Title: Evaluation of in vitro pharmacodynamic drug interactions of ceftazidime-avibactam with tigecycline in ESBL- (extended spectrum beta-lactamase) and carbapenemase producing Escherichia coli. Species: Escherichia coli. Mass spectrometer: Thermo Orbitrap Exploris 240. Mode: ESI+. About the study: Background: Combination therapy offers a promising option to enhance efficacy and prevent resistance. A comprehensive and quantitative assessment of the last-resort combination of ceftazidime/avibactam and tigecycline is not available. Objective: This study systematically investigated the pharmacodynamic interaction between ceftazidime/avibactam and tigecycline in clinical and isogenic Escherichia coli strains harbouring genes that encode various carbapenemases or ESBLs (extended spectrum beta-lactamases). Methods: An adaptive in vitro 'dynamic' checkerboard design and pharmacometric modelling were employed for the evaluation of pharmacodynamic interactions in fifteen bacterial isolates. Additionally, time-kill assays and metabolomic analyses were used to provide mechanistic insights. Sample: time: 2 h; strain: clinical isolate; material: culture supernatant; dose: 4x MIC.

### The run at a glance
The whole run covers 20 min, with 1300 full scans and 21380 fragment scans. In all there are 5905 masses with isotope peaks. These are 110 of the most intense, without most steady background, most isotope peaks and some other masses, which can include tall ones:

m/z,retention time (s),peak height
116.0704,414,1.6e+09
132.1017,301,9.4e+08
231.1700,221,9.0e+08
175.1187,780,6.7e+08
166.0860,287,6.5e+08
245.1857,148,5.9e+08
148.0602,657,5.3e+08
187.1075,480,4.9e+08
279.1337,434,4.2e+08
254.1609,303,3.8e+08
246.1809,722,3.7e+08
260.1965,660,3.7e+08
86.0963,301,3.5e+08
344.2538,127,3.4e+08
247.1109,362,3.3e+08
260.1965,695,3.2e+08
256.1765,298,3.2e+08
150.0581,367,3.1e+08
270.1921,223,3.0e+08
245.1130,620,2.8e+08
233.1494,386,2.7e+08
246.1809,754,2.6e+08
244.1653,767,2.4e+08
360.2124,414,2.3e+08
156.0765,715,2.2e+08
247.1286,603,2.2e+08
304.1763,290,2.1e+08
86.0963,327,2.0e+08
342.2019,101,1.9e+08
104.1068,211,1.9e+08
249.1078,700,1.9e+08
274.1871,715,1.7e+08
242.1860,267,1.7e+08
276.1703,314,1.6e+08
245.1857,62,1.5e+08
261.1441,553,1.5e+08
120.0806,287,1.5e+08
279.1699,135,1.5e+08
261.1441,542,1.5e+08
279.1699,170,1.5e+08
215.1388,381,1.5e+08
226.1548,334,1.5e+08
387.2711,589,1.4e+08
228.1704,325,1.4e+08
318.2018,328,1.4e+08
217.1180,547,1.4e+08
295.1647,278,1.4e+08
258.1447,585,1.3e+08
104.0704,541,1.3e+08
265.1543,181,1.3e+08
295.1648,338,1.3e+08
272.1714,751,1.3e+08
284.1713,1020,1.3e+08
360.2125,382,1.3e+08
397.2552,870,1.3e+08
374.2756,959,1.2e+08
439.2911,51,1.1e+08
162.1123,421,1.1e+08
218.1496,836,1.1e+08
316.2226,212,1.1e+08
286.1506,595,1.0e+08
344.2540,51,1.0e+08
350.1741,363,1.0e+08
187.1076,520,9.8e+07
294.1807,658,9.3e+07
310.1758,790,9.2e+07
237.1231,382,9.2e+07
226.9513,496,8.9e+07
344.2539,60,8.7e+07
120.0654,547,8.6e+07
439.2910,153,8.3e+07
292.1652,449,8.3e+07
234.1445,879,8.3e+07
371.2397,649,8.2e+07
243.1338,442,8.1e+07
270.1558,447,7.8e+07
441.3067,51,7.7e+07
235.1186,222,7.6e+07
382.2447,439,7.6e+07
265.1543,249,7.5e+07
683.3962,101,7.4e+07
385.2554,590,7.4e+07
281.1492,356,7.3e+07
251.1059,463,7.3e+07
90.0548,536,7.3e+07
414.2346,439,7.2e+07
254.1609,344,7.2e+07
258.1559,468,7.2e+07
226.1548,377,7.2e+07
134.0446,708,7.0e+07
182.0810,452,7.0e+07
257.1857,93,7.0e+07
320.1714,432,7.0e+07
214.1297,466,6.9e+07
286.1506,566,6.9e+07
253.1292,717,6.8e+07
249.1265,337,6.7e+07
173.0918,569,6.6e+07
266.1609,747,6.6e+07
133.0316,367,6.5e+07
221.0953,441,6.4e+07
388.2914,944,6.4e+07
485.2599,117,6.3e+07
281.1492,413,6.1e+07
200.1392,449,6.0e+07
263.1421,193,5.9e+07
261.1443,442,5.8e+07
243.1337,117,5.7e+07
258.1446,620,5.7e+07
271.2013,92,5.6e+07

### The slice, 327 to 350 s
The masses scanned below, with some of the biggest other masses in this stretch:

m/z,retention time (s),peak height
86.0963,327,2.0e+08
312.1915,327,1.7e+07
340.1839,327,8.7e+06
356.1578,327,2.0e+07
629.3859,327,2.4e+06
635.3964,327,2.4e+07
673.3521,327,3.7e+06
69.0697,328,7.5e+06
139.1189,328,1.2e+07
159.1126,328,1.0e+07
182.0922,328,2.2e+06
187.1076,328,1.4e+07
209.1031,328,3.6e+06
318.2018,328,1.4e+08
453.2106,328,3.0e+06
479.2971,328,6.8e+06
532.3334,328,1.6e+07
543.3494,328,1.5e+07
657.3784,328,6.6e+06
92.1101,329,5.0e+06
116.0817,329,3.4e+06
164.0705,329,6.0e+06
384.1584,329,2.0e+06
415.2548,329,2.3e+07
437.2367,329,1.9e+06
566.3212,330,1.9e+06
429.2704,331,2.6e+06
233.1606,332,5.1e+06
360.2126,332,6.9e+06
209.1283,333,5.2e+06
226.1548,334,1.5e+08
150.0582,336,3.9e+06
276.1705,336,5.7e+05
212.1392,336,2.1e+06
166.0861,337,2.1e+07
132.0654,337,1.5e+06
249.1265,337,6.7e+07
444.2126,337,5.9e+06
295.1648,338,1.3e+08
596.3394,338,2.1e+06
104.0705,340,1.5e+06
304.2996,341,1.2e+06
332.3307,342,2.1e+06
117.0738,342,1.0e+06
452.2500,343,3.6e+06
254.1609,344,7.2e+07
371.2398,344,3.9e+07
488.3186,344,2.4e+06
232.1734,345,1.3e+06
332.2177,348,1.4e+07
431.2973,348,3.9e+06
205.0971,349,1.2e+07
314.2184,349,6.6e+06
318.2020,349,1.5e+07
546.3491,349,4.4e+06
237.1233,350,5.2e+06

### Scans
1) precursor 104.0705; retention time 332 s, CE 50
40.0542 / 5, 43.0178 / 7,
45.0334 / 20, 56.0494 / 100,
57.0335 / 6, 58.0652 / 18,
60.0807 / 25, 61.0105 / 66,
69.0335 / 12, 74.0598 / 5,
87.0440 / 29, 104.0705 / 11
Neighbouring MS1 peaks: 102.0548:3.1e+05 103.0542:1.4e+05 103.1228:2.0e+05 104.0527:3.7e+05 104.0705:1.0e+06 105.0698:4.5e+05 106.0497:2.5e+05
C4H10NO2+; most likely C4H9NO2 as [M+H]+. No structure assigned. Estimated probability 0.84.
Possible structures for C4H9NO2 [M+H]+ (probability):
(3-aminooxetan-3-yl)methanol, NC1(CO)COC1, p=11%
not listed, p=89%
Fragment ions:
104.0705 precursor
87.0440 C4H7O2+
74.0598 C3H8NO+
69.0335 C4H5O+
60.0807 C3H10N+
58.0652 C3H8N+
57.0335 C3H5O+
56.0494 C3H6N+
45.0334 C2H5O+
43.0178 C2H3O+

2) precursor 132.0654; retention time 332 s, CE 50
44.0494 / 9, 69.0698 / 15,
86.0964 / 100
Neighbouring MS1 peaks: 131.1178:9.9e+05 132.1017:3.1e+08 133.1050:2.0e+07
Best ion formula, uncertain: C5H10NO3+. Much of the strong signal is not assigned to this ion. The spectrum may be mixed.

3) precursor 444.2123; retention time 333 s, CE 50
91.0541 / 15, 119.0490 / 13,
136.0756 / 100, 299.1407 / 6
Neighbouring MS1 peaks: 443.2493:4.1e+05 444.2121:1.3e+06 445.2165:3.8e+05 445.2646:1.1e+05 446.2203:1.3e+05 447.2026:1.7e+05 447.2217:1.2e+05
Likely Tyr-Tyr-Val, CC(C)C(NC(=O)C(Cc1ccc(O)cc1)NC(=O)C(N)Cc1ccc(O)cc1)C(=O)O or a close isomer (C23H29N3O6, [M+H]+). Estimated probability 0.72. Class: Carboxylic acids and derivatives.
Fragment ions:
136.0756 C8H10NO+
119.0490 C8H7O+
91.0541 C7H7+

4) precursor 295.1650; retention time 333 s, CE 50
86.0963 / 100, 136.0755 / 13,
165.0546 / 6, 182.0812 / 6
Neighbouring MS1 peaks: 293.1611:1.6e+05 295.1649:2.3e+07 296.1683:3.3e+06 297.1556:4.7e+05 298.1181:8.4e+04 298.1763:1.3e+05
[M+H]+ of C15H22N2O4; a weak lead is H-Leu-Tyr-OH, CC(C)CC(N)C(=O)NC(Cc1ccc(O)cc1)C(=O)O or something close to it. Estimated probability 0.65. Class: Carboxylic acids and derivatives.
Fragment ions:
182.0812 C9H12NO3+
165.0546 C9H9O3+
136.0755 C8H10NO+
86.0963 C5H12N+

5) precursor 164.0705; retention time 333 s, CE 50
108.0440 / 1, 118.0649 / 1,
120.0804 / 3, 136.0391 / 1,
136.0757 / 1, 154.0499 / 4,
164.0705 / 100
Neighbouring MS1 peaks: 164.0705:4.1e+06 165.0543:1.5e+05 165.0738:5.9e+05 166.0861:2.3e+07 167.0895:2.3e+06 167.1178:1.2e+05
The ion is C9H10NO2+. Estimated probability 1.00. Class: Pyridines and derivatives.
Possible structures for C9H9NO2 [M+H]+ (probability):
2-cyclopropylpyridine-4-carboxylic acid, O=C(O)c1ccnc(C2CC2)c1, p=19%
not listed, p=81%
Fragment ions:
164.0705 precursor
136.0757 C8H10NO+
136.0391 C7H6NO2+
120.0804 C8H10N+
118.0649 C8H8N+
108.0440 C6H6NO+

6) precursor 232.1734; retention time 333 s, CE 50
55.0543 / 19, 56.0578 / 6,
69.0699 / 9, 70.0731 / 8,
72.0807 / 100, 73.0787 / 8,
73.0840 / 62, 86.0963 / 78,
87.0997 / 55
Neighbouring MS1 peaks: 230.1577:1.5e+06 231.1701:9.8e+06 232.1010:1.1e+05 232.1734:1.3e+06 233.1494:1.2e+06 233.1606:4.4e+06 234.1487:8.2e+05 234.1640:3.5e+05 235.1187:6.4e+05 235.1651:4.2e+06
[M+H]+ of C11H22N2O3; a weak lead is ValylIsoleucine, CCC(C)C(NC(=O)C(N)C(C)C)C(=O)O or something close to it. Estimated probability 0.51. Class: Carboxylic acids and derivatives. The selected precursor is its M+1 isotope peak.

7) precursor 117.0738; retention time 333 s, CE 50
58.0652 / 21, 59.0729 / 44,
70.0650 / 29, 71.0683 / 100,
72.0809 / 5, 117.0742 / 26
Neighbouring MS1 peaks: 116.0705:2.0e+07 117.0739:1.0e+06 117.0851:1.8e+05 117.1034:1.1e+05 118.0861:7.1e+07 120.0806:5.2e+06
The ion is C5H10NO2+. The selected precursor is its M+1 isotope peak.

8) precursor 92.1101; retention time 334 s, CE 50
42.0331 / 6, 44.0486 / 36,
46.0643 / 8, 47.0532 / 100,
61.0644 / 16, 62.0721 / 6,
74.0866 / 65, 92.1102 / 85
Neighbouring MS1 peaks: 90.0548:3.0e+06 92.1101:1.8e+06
Losses from the precursor: C2H7N to 47.0532.

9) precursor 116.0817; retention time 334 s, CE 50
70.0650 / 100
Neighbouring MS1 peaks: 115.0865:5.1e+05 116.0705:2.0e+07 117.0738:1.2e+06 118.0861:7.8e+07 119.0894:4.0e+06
C4H10N3O+; most likely C4H9N3O as [M+H]+. No structure assigned. The spectrum may be mixed.

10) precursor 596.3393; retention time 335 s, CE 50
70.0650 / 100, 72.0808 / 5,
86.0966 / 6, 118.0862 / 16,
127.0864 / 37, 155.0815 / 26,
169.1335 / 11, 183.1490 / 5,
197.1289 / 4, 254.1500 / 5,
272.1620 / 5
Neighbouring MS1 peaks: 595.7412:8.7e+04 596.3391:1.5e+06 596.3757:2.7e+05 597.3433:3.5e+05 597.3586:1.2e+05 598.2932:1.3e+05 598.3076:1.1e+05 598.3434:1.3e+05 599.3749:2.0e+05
C27H46N7O8+; most likely C27H45N7O8 as [M+H]+. No structure assigned. Estimated probability 0.92. Class: Polypeptides.
Possible structures for C27H45N7O8 [M+H]+ (probability):
CC(C)CC(NC(=O)C1CCCN1C(=O)CN)C(=O)NCC(=O)N1CCCC1C(=O)NC(C(=O)NCC(=O)O)C(C)C (in silico), p=10%
not listed, p=90%
Fragment ions:
272.1620 C13H18N7+
254.1500 C12H20N3O3+
197.1289 C10H17N2O2+
183.1490 C10H19N2O+
169.1335 C9H17N2O+
155.0815 C7H11N2O2+
127.0864 C6H11N2O+
118.0862 C5H12NO2+
86.0966 C5H12N+
72.0808 C4H10N+
70.0650 C4H8N+

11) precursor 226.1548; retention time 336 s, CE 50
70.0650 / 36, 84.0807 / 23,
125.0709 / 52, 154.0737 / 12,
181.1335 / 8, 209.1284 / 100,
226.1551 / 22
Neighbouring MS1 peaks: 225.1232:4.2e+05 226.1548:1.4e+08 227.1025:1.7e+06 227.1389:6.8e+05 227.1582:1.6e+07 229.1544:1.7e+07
The ion is C11H20N3O2+. Estimated probability 0.99. Class: Carboxylic acids and derivatives.
Fragment ions:
226.1551 precursor
209.1284 C11H17N2O2+
181.1335 C10H17N2O+
154.0737 C7H10N2O2+•
125.0709 C6H9N2O+
84.0807 C5H10N+
70.0650 C4H8N+

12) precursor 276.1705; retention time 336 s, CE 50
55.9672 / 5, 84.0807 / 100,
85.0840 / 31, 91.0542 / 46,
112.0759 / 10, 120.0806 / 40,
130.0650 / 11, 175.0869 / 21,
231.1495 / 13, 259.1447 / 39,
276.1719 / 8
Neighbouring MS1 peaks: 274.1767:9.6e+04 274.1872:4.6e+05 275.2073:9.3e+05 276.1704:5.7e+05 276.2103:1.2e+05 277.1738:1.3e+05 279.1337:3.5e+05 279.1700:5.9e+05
C15H22N3O2+; most likely C15H21N3O2 as [M+H]+. No structure assigned. Estimated probability 0.94. Class: Carboxylic acids and derivatives.
Possible structures for C15H21N3O2 [M+H]+ (probability):
3-(4-aminobutyl)-6-benzylpiperazine-2,5-dione, NCCCCC1NC(=O)C(Cc2ccccc2)NC1=O, p=17%
CC(C)(N)CC1NC(=O)C(Cc2ccccc2)NC1=O (in silico), p=5%
not listed, p=78%
Fragment ions:
276.1719 precursor
259.1447 C15H19N2O2+
231.1495 C14H19N2O+
175.0869 C10H11N2O+
130.0650 C9H8N+
120.0806 C8H10N+
112.0759 C6H10NO+
91.0542 C7H7+
84.0807 C5H10N+

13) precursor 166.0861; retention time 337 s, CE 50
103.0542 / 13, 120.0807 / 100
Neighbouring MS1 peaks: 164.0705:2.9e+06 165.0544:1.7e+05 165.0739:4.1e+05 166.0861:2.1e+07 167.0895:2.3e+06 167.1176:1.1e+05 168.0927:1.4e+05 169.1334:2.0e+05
Putatively Phenylalanine (C9H11NO2, [M+H]+): NC(Cc1ccccc1)C(=O)O. (Carboxylic acids and derivatives).
Fragment ions:
120.0807 C8H10N+
103.0542 C8H7+

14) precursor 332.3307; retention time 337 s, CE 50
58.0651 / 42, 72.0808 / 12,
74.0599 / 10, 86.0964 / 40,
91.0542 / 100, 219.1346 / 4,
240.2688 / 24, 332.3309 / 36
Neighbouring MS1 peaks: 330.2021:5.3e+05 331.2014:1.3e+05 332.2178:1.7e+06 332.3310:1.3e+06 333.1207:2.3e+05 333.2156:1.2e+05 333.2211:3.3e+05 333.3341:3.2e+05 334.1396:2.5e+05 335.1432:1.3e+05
Benzyl-dimethyl-tetradecylammonium, CCCCCCCCCCCCCC[N+](C)(C)Cc1ccccc1 or a close isomer (C23H42N, [M]+). Estimated probability 0.91. Class: Benzene and substituted derivatives.
Fragment ions:
332.3309 precursor
240.2688 C16H34N+
91.0542 C7H7+
86.0964 C5H12N+
72.0808 C4H10N+
58.0651 C3H8N+

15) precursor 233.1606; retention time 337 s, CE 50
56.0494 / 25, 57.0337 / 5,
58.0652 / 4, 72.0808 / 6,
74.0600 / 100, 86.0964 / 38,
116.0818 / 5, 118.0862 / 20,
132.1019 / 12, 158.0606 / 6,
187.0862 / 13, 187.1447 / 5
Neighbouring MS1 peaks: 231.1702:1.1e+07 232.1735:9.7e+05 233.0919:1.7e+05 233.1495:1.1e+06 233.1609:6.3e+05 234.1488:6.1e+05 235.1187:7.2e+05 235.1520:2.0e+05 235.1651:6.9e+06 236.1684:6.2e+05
The ion is C9H21N4O3+. Estimated probability 0.93.
Fragment ions:
132.1019 C6H14NO2+
118.0862 C5H12NO2+
116.0818 C4H10N3O+
86.0964 C5H12N+
74.0600 C3H8NO+
72.0808 C4H10N+
58.0652 C3H8N+
57.0337 C3H5O+
56.0494 C3H6N+

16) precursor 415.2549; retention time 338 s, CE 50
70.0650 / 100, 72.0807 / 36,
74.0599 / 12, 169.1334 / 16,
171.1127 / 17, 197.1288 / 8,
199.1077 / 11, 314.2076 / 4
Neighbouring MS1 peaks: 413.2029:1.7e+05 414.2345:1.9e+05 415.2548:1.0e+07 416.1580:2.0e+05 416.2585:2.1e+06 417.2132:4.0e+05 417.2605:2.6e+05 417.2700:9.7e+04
C19H35N4O6+; most likely C19H34N4O6 as [M+H]+. No structure assigned. Estimated probability 1.00. Class: Polypeptides.
Possible structures for C19H34N4O6 [M+H]+ (probability):
CC(C)C(NC(=O)C(NC(=O)C1CCCN1C(=O)C(N)C(C)O)C(C)C)C(=O)O (in silico), p=21%
not listed, p=79%
Fragment ions:
314.2076 C15H28N3O4+
199.1077 C9H15N2O3+
197.1288 C10H17N2O2+
171.1127 C8H15N2O2+
169.1334 C9H17N2O+
74.0599 C3H8NO+
72.0807 C4H10N+
70.0650 C4H8N+

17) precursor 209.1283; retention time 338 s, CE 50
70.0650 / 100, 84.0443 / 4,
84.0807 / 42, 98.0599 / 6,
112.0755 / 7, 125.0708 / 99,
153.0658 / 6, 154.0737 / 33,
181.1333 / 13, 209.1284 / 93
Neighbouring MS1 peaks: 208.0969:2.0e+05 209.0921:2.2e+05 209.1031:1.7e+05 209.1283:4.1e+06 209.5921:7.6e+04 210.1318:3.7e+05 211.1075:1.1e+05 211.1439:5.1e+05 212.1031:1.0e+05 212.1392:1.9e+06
Elutes with scan 11, which has this ion among its fragments, so it may be a piece formed before the scan. Without that clue: The ion is C11H17N2O2+. Estimated probability 0.99. Class: Carboxylic acids and derivatives.
Fragment ions:
209.1284 precursor
181.1333 C10H17N2O+
154.0737 C7H10N2O2+•
153.0658 C7H9N2O2+
125.0708 C6H9N2O+
112.0755 C6H10NO+
98.0599 C5H8NO+
84.0807 C5H10N+
84.0443 C4H6NO+
70.0650 C4H8N+

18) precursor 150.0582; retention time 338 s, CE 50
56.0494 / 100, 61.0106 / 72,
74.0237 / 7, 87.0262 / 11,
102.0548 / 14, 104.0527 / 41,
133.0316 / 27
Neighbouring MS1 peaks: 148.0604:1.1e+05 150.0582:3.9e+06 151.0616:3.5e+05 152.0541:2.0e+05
[M+H]+, C5H11NO2S, CSCCC(N)C(=O)O, Methionine [level 2]. Class: Organic acids and derivatives > Carboxylic acids and derivatives.
Fragment ions:
133.0316 C5H9O2S+
104.0527 C4H10NS+
102.0548 C4H8NO2+
87.0262 C4H7S+
74.0237 C2H4NO2+
61.0106 C2H5S+
56.0494 C3H6N+

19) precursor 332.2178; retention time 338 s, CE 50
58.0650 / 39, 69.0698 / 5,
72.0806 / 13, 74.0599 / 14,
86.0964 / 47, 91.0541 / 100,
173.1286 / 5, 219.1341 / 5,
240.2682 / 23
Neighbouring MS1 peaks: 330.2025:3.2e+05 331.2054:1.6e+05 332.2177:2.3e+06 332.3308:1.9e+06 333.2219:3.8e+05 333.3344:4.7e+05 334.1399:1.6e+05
C15H30N3O5+; most likely C15H29N3O5 as [M+H]+. No structure assigned. Estimated probability 0.99.
Possible structures for C15H29N3O5 [M+H]+ (probability):
Ile-Thr-Val, CCC(C)C(N)C(=O)NC(C(=O)NC(C(=O)O)C(C)C)C(C)O, p=50%
Leu-Thr-Val, CC(C)CC(N)C(=O)NC(C(=O)NC(C(=O)O)C(C)C)C(C)O, p=8%
not listed, p=42%
Fragment ions:
219.1341 C9H19N2O4+
173.1286 C8H17N2O2+
91.0541 C7H7+
86.0964 C5H12N+
74.0599 C3H8NO+
72.0806 C4H10N+
69.0698 C5H9+
58.0650 C3H8N+

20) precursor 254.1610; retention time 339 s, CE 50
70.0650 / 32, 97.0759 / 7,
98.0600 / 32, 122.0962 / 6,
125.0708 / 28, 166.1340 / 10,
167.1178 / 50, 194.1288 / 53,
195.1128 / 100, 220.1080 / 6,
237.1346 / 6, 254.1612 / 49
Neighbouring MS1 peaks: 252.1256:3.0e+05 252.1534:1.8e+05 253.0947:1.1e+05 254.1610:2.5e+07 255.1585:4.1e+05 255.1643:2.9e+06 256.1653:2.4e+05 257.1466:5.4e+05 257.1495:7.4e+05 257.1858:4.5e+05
The ion is C11H20N5O2+. Estimated probability 1.00. Class: Carboxylic acids and derivatives.
Fragment ions:
254.1612 precursor
237.1346 C11H17N4O2+
195.1128 C10H15N2O2+
194.1288 C10H16N3O+
167.1178 C9H15N2O+
166.1340 C9H16N3+
125.0708 C6H9N2O+
122.0962 C8H12N+
98.0600 C5H8NO+
97.0759 C5H9N2+
70.0650 C4H8N+

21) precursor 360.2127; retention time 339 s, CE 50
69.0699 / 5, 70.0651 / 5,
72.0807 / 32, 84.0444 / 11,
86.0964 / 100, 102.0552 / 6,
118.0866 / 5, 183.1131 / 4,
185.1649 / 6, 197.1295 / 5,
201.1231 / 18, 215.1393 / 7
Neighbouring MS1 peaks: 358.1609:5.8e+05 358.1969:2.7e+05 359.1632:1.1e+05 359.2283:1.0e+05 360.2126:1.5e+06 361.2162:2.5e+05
C16H30N3O6+; most likely C16H29N3O6 as [M+H]+. No structure assigned. Estimated probability 0.97.
Fragment ions:
215.1393 C10H19N2O3+
201.1231 C9H17N2O3+
185.1649 C10H21N2O+
183.1131 C9H15N2O2+
118.0866 C5H12NO2+
102.0552 C4H8NO2+
86.0964 C5H12N+
84.0444 C4H6NO+
72.0807 C4H10N+
70.0651 C4H8N+
69.0699 C5H9+

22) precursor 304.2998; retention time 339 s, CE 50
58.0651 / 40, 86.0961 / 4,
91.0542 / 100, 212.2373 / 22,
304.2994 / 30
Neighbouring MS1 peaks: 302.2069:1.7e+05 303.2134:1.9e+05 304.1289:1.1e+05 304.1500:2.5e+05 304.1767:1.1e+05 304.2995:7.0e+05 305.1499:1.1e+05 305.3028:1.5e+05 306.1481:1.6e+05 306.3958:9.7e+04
The ion is C21H38N+. Estimated probability 1.00. Class: Benzene and substituted derivatives.
Fragment ions:
304.2994 precursor
212.2373 C14H30N+
91.0542 C7H7+
86.0961 C5H12N+
58.0651 C3H8N+

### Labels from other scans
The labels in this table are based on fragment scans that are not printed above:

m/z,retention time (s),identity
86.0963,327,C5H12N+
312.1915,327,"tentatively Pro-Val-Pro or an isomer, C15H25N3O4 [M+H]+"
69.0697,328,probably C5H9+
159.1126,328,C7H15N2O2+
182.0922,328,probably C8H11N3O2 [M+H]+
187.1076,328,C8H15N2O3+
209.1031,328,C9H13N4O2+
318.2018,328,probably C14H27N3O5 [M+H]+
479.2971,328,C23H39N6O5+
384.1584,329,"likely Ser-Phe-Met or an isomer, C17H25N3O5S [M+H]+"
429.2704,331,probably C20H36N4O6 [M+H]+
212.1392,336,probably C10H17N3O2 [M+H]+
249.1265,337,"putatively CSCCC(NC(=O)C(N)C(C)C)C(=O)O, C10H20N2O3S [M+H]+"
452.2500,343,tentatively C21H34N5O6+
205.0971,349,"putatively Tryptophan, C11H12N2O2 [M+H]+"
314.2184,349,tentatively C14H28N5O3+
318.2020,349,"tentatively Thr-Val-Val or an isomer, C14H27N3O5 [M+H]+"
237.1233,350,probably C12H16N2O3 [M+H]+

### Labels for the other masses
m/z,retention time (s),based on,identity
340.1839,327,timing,probably [M+Na]+ of the molecule that gives 318.2018 (C14H27N3O5)
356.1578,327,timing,probably [M+K]+ of the molecule that gives 318.2018 (C14H27N3O5)
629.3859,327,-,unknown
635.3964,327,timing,probably [2M+H]+ of the molecule that gives 318.2018 (C14H27N3O5)
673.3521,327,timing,probably [2M+K]+ of the molecule that gives 318.2018 (C14H27N3O5)
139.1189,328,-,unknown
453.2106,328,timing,probably [M+K]+ of the molecule that gives 415.2548 (C19H34N4O6)
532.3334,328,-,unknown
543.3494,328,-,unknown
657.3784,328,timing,probably [2M+Na]+ of the molecule that gives 318.2018 (C14H27N3O5)
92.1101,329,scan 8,unknown
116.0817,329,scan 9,probably C4H9N3O [M+H]+ (the spectrum may be mixed)
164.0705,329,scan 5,C9H10NO2+
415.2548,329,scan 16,probably C19H34N4O6 [M+H]+
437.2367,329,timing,probably [M+Na]+ of the molecule that gives 415.2548 (C19H34N4O6)
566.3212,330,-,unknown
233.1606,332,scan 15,C9H21N4O3+
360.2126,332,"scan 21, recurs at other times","probably C16H29N3O6 [M+H]+ (perhaps background, or a peak's tail)"
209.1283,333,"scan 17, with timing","C11H17N2O2+, probably an in-source fragment of the molecule that gives 226.1548 (C11H20N3O2+)"
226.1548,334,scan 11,C11H20N3O2+
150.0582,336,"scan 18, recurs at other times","putatively Methionine, C5H11NO2S [M+H]+ (perhaps background, or a peak's tail)"
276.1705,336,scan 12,probably C15H21N3O2 [M+H]+
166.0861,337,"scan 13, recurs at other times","putatively Phenylalanine, C9H11NO2 [M+H]+ (perhaps background, or a peak's tail)"
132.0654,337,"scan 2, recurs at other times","tentatively C5H10NO3+ (the spectrum may be mixed) (perhaps background, or a peak's tail)"
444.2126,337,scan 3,"likely Tyr-Tyr-Val or an isomer, C23H29N3O6 [M+H]+"
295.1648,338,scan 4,"tentatively H-Leu-Tyr-OH or an isomer, C15H22N2O4 [M+H]+"
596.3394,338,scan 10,probably C27H45N7O8 [M+H]+
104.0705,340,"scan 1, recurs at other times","probably C4H9NO2 [M+H]+ (perhaps background, or a peak's tail)"
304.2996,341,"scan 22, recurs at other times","C21H38N+ (perhaps background, or a peak's tail)"
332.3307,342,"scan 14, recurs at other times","Benzyl-dimethyl-tetradecylammonium or an isomer, C23H42N [M]+, usually a lab contaminant (perhaps background, or a peak's tail)"
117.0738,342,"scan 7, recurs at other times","perhaps an isotope peak of C5H10NO2+ (perhaps background, or a peak's tail)"
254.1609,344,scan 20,C11H20N5O2+
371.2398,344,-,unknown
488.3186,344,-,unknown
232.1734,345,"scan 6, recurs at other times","perhaps an isotope peak of C11H23N2O3+ (perhaps background, or a peak's tail)"
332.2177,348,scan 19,probably C15H29N3O5 [M+H]+
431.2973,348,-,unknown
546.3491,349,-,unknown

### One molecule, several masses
- At 328 s, 6 masses probably come from one molecule, C14H27N3O5: 318.2018 [M+H]+, 340.1839 [M+Na]+, 356.1578 [M+K]+, 635.3964 [2M+H]+, 657.3784 [2M+Na]+ and 673.3521 [2M+K]+.
- At 329 s, 3 masses probably come from one molecule, C19H34N4O6: 415.2548 [M+H]+, 437.2367 [M+Na]+ and 453.2106 [M+K]+.